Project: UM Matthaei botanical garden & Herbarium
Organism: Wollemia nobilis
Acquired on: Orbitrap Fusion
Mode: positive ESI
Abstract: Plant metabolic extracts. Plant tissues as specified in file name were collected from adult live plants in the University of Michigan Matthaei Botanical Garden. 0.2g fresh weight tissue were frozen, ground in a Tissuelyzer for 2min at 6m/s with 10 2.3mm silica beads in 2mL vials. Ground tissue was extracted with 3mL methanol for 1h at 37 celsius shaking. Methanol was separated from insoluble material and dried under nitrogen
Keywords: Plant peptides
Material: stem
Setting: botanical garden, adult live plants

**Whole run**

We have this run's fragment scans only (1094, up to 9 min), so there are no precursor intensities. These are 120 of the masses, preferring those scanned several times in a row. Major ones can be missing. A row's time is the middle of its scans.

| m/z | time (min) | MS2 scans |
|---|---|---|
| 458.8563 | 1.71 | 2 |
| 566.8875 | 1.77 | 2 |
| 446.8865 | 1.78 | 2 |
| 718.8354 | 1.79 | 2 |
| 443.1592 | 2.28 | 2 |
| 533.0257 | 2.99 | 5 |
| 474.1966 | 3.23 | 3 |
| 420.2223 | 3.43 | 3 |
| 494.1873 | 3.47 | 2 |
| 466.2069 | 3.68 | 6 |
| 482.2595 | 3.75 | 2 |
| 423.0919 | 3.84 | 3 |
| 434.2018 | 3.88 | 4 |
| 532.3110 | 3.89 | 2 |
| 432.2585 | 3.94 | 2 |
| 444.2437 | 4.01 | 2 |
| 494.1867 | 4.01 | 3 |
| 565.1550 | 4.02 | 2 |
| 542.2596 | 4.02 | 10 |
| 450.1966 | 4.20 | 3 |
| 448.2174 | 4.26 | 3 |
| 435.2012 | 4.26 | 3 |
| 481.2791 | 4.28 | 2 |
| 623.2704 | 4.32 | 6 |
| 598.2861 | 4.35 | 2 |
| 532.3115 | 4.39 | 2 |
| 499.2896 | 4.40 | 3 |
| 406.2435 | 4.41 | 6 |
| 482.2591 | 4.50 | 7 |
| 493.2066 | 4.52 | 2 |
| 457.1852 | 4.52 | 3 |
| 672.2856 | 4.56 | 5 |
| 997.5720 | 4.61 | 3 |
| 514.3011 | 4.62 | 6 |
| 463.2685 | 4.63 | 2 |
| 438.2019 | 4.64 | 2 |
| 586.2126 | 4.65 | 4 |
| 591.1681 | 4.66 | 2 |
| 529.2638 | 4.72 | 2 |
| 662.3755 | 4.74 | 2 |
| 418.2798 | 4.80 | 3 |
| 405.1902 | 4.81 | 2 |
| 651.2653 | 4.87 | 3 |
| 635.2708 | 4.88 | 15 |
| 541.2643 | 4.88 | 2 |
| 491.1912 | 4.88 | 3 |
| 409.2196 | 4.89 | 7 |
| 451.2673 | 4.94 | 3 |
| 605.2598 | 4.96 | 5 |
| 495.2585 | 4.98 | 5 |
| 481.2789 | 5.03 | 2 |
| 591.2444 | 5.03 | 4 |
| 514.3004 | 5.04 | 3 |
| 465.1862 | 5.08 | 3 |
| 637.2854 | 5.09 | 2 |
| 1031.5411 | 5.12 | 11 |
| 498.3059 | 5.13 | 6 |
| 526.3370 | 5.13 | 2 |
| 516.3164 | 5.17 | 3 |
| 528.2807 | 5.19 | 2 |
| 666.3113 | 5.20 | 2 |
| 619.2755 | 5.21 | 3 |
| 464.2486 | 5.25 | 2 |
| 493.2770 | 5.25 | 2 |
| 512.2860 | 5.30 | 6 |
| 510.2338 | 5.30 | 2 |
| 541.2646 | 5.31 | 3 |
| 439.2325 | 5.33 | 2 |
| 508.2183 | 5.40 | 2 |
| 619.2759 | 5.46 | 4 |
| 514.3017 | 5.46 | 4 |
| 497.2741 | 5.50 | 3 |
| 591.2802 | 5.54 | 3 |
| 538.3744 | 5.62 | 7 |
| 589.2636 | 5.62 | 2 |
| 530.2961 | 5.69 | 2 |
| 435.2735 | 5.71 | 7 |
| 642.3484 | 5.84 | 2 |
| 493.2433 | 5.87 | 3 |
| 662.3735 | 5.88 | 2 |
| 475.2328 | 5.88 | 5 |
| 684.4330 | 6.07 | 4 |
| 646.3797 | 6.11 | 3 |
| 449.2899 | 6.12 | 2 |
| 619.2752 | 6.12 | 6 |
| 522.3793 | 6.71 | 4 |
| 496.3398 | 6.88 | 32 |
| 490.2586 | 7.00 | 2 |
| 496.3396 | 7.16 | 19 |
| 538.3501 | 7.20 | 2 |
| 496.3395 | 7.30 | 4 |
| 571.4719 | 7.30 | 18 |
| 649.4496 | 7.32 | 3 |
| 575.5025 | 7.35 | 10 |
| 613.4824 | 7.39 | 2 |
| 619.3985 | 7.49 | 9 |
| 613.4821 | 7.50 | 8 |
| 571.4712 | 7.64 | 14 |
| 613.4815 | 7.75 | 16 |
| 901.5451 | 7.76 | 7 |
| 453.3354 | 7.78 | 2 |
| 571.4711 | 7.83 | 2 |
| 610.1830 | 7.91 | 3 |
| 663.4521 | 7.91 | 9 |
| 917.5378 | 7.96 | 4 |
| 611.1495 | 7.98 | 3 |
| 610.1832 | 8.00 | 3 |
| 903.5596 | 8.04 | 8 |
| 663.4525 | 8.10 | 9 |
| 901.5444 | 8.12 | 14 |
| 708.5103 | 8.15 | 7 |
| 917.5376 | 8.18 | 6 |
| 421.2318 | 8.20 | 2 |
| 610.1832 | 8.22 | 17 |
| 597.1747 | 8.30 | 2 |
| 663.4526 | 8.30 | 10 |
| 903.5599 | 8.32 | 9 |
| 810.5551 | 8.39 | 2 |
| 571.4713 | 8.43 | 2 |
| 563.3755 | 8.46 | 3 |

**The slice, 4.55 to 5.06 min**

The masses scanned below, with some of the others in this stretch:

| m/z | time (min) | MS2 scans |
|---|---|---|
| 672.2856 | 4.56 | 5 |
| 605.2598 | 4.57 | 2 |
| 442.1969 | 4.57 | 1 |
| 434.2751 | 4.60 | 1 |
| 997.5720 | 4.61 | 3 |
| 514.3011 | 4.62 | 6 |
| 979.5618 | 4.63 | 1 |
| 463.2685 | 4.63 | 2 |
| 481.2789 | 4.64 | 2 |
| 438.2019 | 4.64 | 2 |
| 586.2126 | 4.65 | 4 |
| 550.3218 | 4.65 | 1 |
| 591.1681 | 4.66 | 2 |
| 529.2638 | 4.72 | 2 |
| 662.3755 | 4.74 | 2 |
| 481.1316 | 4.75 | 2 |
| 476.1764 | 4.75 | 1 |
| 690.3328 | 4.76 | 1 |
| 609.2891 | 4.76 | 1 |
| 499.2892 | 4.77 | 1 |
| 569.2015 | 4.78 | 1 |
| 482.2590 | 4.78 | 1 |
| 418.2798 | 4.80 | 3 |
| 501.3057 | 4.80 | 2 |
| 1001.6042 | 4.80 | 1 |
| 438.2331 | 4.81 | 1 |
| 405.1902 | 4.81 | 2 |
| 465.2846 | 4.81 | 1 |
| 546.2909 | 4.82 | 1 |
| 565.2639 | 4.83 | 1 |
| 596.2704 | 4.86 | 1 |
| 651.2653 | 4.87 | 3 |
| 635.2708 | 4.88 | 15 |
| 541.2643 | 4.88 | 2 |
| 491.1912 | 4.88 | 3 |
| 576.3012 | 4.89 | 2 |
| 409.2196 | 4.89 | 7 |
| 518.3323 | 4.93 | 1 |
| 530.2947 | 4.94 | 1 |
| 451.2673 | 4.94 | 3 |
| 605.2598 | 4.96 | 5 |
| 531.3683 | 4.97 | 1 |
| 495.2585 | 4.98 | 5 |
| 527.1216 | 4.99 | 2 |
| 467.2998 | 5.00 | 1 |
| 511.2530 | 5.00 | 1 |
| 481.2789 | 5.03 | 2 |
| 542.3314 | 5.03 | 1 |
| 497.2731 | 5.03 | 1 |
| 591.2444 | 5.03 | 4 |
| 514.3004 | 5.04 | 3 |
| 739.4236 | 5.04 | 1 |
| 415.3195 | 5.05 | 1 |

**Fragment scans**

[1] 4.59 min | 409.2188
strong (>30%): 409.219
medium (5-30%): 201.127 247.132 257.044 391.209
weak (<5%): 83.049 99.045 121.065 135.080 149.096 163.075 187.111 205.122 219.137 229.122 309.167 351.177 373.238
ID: Precursor loses H2O to 391.209. Fragments with one fitting formula: 135.080 C9H11O+, 121.065 C8H9O+, 99.045 C5H7O2+, 83.049 C5H7O+.

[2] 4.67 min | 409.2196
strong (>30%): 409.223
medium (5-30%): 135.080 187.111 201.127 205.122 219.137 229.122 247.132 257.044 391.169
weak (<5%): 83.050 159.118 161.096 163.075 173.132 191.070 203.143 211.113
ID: Fragments with one fitting formula: 173.132 C13H17+, 135.080 C9H11O+, 83.050 C5H7O+.

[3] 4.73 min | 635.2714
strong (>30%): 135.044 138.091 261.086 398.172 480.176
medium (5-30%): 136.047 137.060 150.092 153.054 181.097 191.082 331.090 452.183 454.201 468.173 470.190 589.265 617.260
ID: Likely formula C33H38N4O9 ([M+H]+, ion C33H39N4O9+). (p = 0.89).
Assigned peaks:
135.044 C8H7O2+
137.060 C8H9O2+
138.091 C8H12NO+
150.092 C9H12NO+
153.054 C8H9O3+
181.097 C9H13N2O2+
191.082 C10H11N2O2+
261.086 C13H13N2O4+
331.090 C13H17NO9+•
454.201 C29H28NO4+
470.190 C24H28N3O7+
480.176 C25H26N3O7+
589.265 C32H37N4O7+
617.260 C33H37N4O8+

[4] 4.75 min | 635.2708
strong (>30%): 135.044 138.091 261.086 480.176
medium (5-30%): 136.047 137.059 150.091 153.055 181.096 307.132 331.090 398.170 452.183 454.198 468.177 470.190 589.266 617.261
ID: Likely formula C33H38N4O9 ([M+H]+, ion C33H39N4O9+). (p = 0.89).
Assigned peaks:
135.044 C8H7O2+
137.059 C8H9O2+
138.091 C8H12NO+
150.091 C9H12NO+
153.055 C8H9O3+
181.096 C9H13N2O2+
261.086 C13H13N2O4+
307.132 C20H19O3+
331.090 C16H15N2O6+
398.170 C21H24N3O5+
468.177 C24H26N3O7+
470.190 C24H28N3O7+
480.176 C25H26N3O7+
589.266 C32H37N4O7+
617.261 C33H37N4O8+

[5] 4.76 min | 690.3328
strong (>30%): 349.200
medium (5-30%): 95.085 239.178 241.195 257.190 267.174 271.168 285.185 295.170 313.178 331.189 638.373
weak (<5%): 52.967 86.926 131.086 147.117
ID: Likely formula C32H48O15 ([M+NH4]+, ion C32H52NO15+). (p = 0.84).
Assigned peaks:
95.085 C7H11+
131.086 C10H11+
147.117 C11H15+
239.178 C18H23+
241.195 C18H25+
257.190 C18H25O+
267.174 C19H23O+
271.168 C18H23O2+
285.185 C19H25O2+
295.170 C20H23O2+
313.178 C20H25O3+
331.189 C20H27O4+
349.200 C20H29O5+

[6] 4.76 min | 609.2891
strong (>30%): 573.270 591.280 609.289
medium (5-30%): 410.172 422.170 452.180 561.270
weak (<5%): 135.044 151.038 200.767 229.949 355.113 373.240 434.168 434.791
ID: Ion formula probably C31H45O12+. This scan alone may not settle the call. (p = 0.85).
Assigned peaks:
135.044 C8H7O2+
151.038 C8H7O3+
561.270 C30H41O10+
573.270 C31H41O10+
591.280 C31H43O11+
609.289 C31H45O12+ precursor

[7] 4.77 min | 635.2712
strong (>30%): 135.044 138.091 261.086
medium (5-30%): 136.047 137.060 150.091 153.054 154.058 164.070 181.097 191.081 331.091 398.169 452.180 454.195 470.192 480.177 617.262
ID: Likely formula C33H38N4O9 ([M+H]+, ion C33H39N4O9+). (p = 0.89).
Assigned peaks:
135.044 C8H7O2+
137.060 C8H9O2+
138.091 C8H12NO+
150.091 C9H12NO+
153.054 C8H9O3+
164.070 C9H10NO2+
181.097 C9H13N2O2+
191.081 C10H11N2O2+
261.086 C13H13N2O4+
331.091 C16H15N2O6+
398.169 C21H24N3O5+
452.180 C24H26N3O6+
454.195 C24H28N3O6+
470.192 C24H28N3O7+
480.177 C25H26N3O7+
617.262 C33H37N4O8+

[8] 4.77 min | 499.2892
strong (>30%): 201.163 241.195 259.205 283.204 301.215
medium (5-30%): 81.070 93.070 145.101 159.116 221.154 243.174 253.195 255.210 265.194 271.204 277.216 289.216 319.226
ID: Ion formula probably C26H43O9+. (p = 0.82).
Assigned peaks:
81.070 C6H9+
93.070 C7H9+
145.101 C11H13+
159.116 C12H15+
201.163 C15H21+
221.154 C14H21O2+
241.195 C18H25+
243.174 C17H23O+
253.195 C19H25+
255.210 C19H27+
259.205 C18H27O+
265.194 C20H25+
271.204 C19H27O+
277.216 C18H29O2+
289.216 C19H29O2+
301.215 C20H29O2+
319.226 C20H31O3+

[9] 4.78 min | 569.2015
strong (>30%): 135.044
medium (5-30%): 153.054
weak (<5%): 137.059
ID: Tentative formulas, best first: C30H33O11+, score 0.74. Top candidate: [M+H]+ of C30H32O11. If C30H33O11+: fragment formulas: 153.054 C8H9O3+, 137.059 C8H9O2+, 135.044 C8H7O2+.

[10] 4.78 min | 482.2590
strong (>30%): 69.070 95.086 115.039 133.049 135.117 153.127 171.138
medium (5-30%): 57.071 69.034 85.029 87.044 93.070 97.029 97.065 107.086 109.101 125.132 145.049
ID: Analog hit: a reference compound | CC(O)C=CC1C(C)CC(OC2OC(COC3OCC(O)(CO)C3O)C(O)C(O)C2O)CC1(C)C | [M+NH4]+ | delta -42.0470 | -C3H6. That gives C21H36O11 ([M+NH4]+). Treat the relationship as a lead only.
Assigned peaks:
69.034 C4H5O+
69.070 C5H9+
85.029 C4H5O2+
87.044 C4H7O2+
93.070 C7H9+
95.086 C7H11+
97.029 C5H5O2+
107.086 C8H11+
109.101 C8H13+
115.039 C5H7O3+
133.049 C5H9O4+
135.117 C10H15+
145.049 C6H9O4+
153.127 C10H17O+
171.138 C10H19O2+

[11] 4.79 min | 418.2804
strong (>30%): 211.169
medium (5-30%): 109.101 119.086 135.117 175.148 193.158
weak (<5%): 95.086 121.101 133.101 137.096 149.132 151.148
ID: Likely formula C21H36O7 ([M+NH4]+, ion C21H40NO7+). (p = 0.89).
Assigned peaks:
109.101 C8H13+
119.086 C9H11+
135.117 C10H15+
175.148 C13H19+
193.158 C13H21O+
211.169 C13H23O2+

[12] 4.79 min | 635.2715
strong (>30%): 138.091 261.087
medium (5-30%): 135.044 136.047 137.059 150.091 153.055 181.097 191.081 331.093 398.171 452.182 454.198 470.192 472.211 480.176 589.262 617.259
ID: Likely formula C33H38N4O9 ([M+H]+, ion C33H39N4O9+). (p = 0.88).
Assigned peaks:
135.044 C8H7O2+
137.059 C8H9O2+
138.091 C8H12NO+
150.091 C9H12NO+
153.055 C8H9O3+
181.097 C9H13N2O2+
191.081 C10H11N2O2+
261.087 C13H13N2O4+
331.093 C16H15N2O6+
398.171 C21H24N3O5+
452.182 C24H26N3O6+
470.192 C24H28N3O7+
472.211 C29H30NO5+
480.176 C25H26N3O7+
617.259 C33H37N4O8+

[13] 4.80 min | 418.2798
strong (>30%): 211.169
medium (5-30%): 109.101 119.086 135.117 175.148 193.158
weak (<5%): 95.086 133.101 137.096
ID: Ion formula C21H40NO7+; adduct and structure open. (p = 0.94).
Assigned peaks:
109.101 C8H13+
119.086 C9H11+
135.117 C10H15+
175.148 C13H19+
193.158 C13H21O+
211.169 C13H23O2+

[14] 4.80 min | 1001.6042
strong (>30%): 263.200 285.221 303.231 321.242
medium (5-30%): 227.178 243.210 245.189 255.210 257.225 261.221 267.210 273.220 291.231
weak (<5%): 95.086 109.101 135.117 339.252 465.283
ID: Ion formula probably C52H89O18+. (p = 0.86).
Assigned peaks:
227.178 C17H23+
243.210 C18H27+
245.189 C17H25O+
255.210 C19H27+
257.225 C19H29+
261.221 C18H29O+
263.200 C17H27O2+
267.210 C20H27+
273.220 C19H29O+
285.221 C20H29O+
291.231 C19H31O2+
303.231 C20H31O2+
321.242 C20H33O3+
339.252 C20H35O4+

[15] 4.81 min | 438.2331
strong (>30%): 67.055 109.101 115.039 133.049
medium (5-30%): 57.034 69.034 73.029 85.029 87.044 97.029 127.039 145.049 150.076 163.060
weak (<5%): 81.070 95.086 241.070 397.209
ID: Likely formula C19H32O10 ([M+NH4]+, ion C19H36NO10+). (p = 0.99). Class: Fatty Acyls.
Assigned peaks:
57.034 C3H5O+
67.055 C5H7+
69.034 C4H5O+
73.029 C3H5O2+
85.029 C4H5O2+
87.044 C4H7O2+
97.029 C5H5O2+
109.101 C8H13+
115.039 C5H7O3+
127.039 C6H7O3+
133.049 C5H9O4+
145.049 C6H9O4+
150.076 C5H12NO4+
163.060 C6H11O5+
Ranked candidates for C19H32O10 [M+NH4]+:
C=CC(CCC=CC)OC1OC(COC2OCC(O)C(O)C2O)C(O)C(O)C1O (in silico) (13%)
something else (87%)

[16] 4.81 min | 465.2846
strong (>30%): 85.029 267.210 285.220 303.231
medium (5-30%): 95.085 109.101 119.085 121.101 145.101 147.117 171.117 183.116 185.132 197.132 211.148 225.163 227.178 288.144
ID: Ion formula C26H41O7+; adduct and structure open. (p = 0.99).
Assigned peaks:
85.029 C4H5O2+
95.085 C7H11+
109.101 C8H13+
119.085 C9H11+
121.101 C9H13+
145.101 C11H13+
147.117 C11H15+
171.117 C13H15+
183.116 C14H15+
185.132 C14H17+
197.132 C15H17+
211.148 C16H19+
225.163 C17H21+
227.178 C17H23+
267.210 C20H27+
285.220 C20H29O+
303.231 C20H31O2+

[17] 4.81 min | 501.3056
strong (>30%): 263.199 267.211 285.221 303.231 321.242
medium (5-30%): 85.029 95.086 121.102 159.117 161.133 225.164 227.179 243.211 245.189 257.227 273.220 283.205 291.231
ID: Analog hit: Dictamnoside D | CC(C)(O)C1CCC2(CO)C(O)CCC(C)(O)C2C1OC1OC(CO)C(O)C(O)C1O | [M+H-H2O]+ | delta +68.0626 | +C5H8. That gives C26H45O9+. The scaffold is a hypothesis.
Assigned peaks:
85.029 C4H5O2+
95.086 C7H11+
121.102 C9H13+
159.117 C12H15+
161.133 C12H17+
225.164 C17H21+
227.179 C17H23+
243.211 C18H27+
245.189 C17H25O+
257.227 C19H29+
267.211 C20H27+
273.220 C19H29O+
303.231 C20H31O2+
321.242 C20H33O3+

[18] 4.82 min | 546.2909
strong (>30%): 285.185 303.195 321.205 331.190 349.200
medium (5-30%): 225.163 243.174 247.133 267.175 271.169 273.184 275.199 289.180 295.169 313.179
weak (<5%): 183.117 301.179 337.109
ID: Likely formula C26H40O11 ([M+NH4]+, ion C26H44NO11+). (p = 0.98).
Assigned peaks:
225.163 C17H21+
243.174 C17H23O+
247.133 C15H19O3+
267.175 C19H23O+
271.169 C18H23O2+
273.184 C18H25O2+
275.199 C18H27O2+
285.185 C19H25O2+
289.180 C18H25O3+
295.169 C20H23O2+
303.195 C19H27O3+
321.205 C19H29O4+
349.200 C20H29O5+

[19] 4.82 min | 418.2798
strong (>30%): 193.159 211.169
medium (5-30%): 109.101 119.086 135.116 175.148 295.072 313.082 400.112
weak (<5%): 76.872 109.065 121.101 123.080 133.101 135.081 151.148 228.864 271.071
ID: Likely formula C21H36O7 ([M+NH4]+, ion C21H40NO7+). (p = 0.88).
Assigned peaks:
109.101 C8H13+
119.086 C9H11+
121.101 C9H13+
123.080 C8H11O+
133.101 C10H13+
135.116 C10H15+
175.148 C13H19+
193.159 C13H21O+
211.169 C13H23O2+

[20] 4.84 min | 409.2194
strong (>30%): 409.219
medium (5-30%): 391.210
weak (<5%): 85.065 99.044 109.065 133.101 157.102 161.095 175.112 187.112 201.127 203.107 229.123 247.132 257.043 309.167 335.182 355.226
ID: Ion formula probably C20H34NaO7+. (p = 0.61).
Assigned peaks:
85.065 C5H9O+
99.044 C5H7O2+
109.065 C7H9O+
133.101 C10H13+
157.102 C12H13+
161.095 C11H13O+
175.112 C12H15O+
187.112 C13H15O+
201.127 C14H17O+
203.107 C13H15O2+
309.167 C15H26NaO5+
335.182 C17H28NaO5+
391.210 C20H32NaO6+
409.219 C20H34NaO7+ precursor

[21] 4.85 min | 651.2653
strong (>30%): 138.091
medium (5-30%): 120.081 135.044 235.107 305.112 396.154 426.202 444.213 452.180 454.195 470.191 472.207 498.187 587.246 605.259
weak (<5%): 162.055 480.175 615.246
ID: Likely formula C33H38N4O10 ([M+H]+, ion C33H39N4O10+). This scan alone may not settle the call. (p = 0.85).
Assigned peaks:
120.081 C8H10N+
135.044 C8H7O2+
138.091 C8H12NO+
235.107 C12H15N2O3+
305.112 C15H17N2O5+
396.154 C21H22N3O5+
426.202 C23H28N3O5+
444.213 C23H30N3O6+
452.180 C24H26N3O6+
470.191 C24H28N3O7+
472.207 C24H30N3O7+
480.175 C25H26N3O7+
498.187 C25H28N3O8+
605.259 C32H37N4O8+
615.246 C33H35N4O8+

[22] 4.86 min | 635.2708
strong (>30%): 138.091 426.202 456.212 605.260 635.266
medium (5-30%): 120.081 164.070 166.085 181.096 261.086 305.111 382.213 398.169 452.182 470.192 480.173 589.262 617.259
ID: Precursor loses H2O to 617.259, CH2O to 605.260. Fragments with one fitting formula: 138.091 C8H12NO+, 120.081 C8H10N+.

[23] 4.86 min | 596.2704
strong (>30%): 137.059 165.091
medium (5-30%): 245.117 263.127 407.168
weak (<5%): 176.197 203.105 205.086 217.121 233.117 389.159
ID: Ion formula probably C29H42NO12+. (p = 0.66).
Assigned peaks:
137.059 C8H9O2+
165.091 C10H13O2+
245.117 C15H17O3+
263.127 C15H19O4+
407.168 C21H27O8+

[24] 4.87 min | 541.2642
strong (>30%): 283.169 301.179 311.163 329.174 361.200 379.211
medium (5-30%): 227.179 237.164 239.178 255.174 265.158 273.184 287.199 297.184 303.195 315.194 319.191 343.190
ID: Likely formula C27H40O11 ([M+H]+, ion C27H41O11+). (p = 0.95). Class: Prenol lipids.
Assigned peaks:
227.179 C17H23+
237.164 C18H21+
239.178 C18H23+
255.174 C18H23O+
265.158 C19H21O+
273.184 C18H25O2+
283.169 C19H23O2+
287.199 C19H27O2+
297.184 C20H25O2+
301.179 C19H25O3+
303.195 C19H27O3+
315.194 C20H27O3+
319.191 C19H27O4+
329.174 C20H25O4+
343.190 C21H27O4+
361.200 C21H29O5+
379.211 C21H31O6+

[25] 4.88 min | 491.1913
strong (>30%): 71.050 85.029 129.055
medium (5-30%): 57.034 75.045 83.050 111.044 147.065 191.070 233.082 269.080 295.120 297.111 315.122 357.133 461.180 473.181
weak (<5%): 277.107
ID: Ion formula C25H31O10+; adduct and structure open. (p = 0.97).
Assigned peaks:
57.034 C3H5O+
71.050 C4H7O+
75.045 C3H7O2+
83.050 C5H7O+
85.029 C4H5O2+
111.044 C6H7O2+
129.055 C6H9O3+
147.065 C6H11O4+
191.070 C11H11O3+
233.082 C13H13O4+
269.080 C16H13O4+
277.107 C15H17O5+
297.111 C18H17O4+
315.122 C18H19O5+
357.133 C20H21O6+
461.180 C24H29O9+
473.181 C25H29O9+

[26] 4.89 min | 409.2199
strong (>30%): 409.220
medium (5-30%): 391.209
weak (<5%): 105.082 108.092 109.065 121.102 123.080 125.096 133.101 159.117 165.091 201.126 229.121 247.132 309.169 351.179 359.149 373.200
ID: Likely formula C20H34O7 ([M+Na]+, ion C20H34NaO7+). This scan alone may not settle the call. (p = 0.74).
Assigned peaks:
109.065 C7H9O+
121.102 C9H13+
123.080 C8H11O+
125.096 C8H13O+
133.101 C10H13+
159.117 C12H15+
165.091 C10H13O2+
201.126 C14H17O+
229.121 C13H18NaO2+
309.169 C17H25O5+
391.209 C20H32NaO6+
409.220 C20H34NaO7+ precursor
Ranked candidates for C20H34O7 [M+Na]+:
Rhodojaponin VI, CC1(O)CC23CC(O)C4(O)C(C(O)C(O)C4(C)C)C(C)(O)C2CCC1C3O (12%)
Kalmitoxin I, CC1(O)CC23C(O)C1CCC2C(C)(O)C1CC(O)C(C)(C)C1(O)C(O)C3O (4%)
something else (84%)

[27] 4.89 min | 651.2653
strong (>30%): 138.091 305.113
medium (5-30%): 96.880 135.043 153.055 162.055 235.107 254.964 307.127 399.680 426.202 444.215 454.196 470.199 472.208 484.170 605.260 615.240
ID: Ion formula probably C33H39N4O10+. This scan alone may not settle the call. (p = 0.72).
Assigned peaks:
135.043 C8H7O2+
138.091 C8H12NO+
153.055 C8H9O3+
162.055 C9H8NO2+
235.107 C12H15N2O3+
305.113 C15H17N2O5+
307.127 C15H19N2O5+
426.202 C23H28N3O5+
444.215 C28H30NO4+
454.196 C24H28N3O6+
472.208 C24H30N3O7+
484.170 C24H26N3O8+
605.260 C32H37N4O8+

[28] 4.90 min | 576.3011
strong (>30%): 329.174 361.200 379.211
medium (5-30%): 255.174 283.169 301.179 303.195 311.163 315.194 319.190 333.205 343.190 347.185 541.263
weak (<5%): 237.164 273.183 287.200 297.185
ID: Likely formula C27H42O12 ([M+NH4]+, ion C27H46NO12+). (p = 0.99).
Assigned peaks:
255.174 C18H23O+
273.183 C18H25O2+
283.169 C19H23O2+
287.200 C19H27O2+
297.185 C20H25O2+
301.179 C19H25O3+
303.195 C19H27O3+
311.163 C20H23O3+
315.194 C20H27O3+
319.190 C19H27O4+
333.205 C20H29O4+
379.211 C21H31O6+
541.263 C27H41O11+

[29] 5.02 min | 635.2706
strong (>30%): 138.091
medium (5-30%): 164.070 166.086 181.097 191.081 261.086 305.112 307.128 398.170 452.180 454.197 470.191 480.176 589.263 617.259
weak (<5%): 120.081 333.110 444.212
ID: Likely formula C33H38N4O9 ([M+H]+, ion C33H39N4O9+). (p = 0.93).
Assigned peaks:
120.081 C8H10N+
138.091 C8H12NO+
164.070 C9H10NO2+
166.086 C9H12NO2+
181.097 C9H13N2O2+
191.081 C10H11N2O2+
261.086 C13H13N2O4+
305.112 C15H17N2O5+
307.128 C15H19N2O5+
398.170 C21H24N3O5+
444.212 C23H30N3O6+
452.180 C24H26N3O6+
454.197 C24H28N3O6+
470.191 C24H28N3O7+
480.176 C25H26N3O7+
589.263 C32H37N4O7+
617.259 C33H37N4O8+

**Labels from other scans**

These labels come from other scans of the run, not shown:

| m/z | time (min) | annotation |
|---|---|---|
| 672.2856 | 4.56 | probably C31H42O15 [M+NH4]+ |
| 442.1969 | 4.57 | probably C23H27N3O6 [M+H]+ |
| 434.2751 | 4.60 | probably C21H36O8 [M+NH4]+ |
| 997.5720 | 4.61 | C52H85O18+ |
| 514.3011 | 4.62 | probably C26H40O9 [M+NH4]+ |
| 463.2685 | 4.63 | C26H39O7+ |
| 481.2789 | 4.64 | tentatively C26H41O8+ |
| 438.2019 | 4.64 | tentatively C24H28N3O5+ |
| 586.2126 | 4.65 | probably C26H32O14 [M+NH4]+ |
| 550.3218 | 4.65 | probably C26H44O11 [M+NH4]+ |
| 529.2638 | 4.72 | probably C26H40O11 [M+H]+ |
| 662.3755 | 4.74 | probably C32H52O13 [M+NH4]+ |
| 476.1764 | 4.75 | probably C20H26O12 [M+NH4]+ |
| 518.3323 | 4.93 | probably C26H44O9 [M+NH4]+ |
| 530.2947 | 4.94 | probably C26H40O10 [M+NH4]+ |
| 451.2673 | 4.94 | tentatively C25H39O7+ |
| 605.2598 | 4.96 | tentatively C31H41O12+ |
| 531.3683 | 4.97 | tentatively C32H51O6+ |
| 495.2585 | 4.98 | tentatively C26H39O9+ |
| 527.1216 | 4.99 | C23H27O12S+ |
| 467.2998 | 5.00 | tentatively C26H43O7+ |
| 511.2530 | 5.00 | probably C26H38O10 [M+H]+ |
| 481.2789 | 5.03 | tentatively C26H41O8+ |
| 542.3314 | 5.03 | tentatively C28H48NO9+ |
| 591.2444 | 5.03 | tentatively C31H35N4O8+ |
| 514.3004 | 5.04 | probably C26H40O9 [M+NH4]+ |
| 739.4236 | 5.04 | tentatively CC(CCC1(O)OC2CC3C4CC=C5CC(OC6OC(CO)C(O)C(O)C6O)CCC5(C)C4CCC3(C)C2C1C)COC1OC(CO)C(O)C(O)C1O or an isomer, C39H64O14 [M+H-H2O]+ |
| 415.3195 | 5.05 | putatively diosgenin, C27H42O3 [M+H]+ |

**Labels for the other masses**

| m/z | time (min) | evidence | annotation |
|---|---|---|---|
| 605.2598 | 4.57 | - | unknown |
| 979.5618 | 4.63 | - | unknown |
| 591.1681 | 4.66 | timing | probably [M+Na]+ of the molecule that gives 586.2126 (C26H32O14) |
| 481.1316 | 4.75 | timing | probably [M+Na]+ of the molecule that gives 476.1764 (C20H26O12) |
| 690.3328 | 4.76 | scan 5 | probably C32H48O15 [M+NH4]+ |
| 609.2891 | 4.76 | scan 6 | tentatively C31H45O12+ |
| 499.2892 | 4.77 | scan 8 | tentatively C26H43O9+ |
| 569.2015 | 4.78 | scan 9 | unknown |
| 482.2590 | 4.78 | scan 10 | probably C21H36O11 [M+NH4]+ |
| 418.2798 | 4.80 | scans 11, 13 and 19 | probably C21H36O7 [M+NH4]+ |
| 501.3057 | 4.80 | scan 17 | C26H45O9+ |
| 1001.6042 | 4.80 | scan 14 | tentatively C52H89O18+ |
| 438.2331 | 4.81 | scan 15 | probably C19H32O10 [M+NH4]+ |
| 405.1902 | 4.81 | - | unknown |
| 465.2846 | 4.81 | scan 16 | C26H41O7+ |
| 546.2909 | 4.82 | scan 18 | probably C26H40O11 [M+NH4]+ |
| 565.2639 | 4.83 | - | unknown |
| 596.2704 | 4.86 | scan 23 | tentatively C29H42NO12+ |
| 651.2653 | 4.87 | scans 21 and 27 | probably C33H38N4O10 [M+H]+ |
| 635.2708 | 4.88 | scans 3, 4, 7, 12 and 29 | probably C33H38N4O9 [M+H]+ |
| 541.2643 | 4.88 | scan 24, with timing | probably [M+H-H2O]+ of the molecule that gives 576.3012 (C27H42O12) |
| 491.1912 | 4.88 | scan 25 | C25H31O10+ |
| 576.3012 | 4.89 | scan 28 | probably C27H42O12 [M+NH4]+ |
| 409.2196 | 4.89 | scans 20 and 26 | probably C20H34O7 [M+Na]+ |
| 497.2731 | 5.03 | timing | probably [M+H]+ of the molecule that gives 514.3004 (C26H40O9) |

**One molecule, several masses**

- At 4.65 min, 2 masses probably come from one molecule, C26H32O14: 586.2126 [M+NH4]+ and 591.1681 [M+Na]+.
- At 4.75 min, 2 masses probably come from one molecule, C20H26O12: 476.1764 [M+NH4]+ and 481.1316 [M+Na]+.
- At 4.89 min, 2 masses probably come from one molecule, C27H42O12: 576.3012 [M+NH4]+ and 541.2643 [M+H-H2O]+.
- At 5.04 min, 2 masses probably come from one molecule, C26H40O9: 514.3004 [M+NH4]+ and 497.2731 [M+H]+.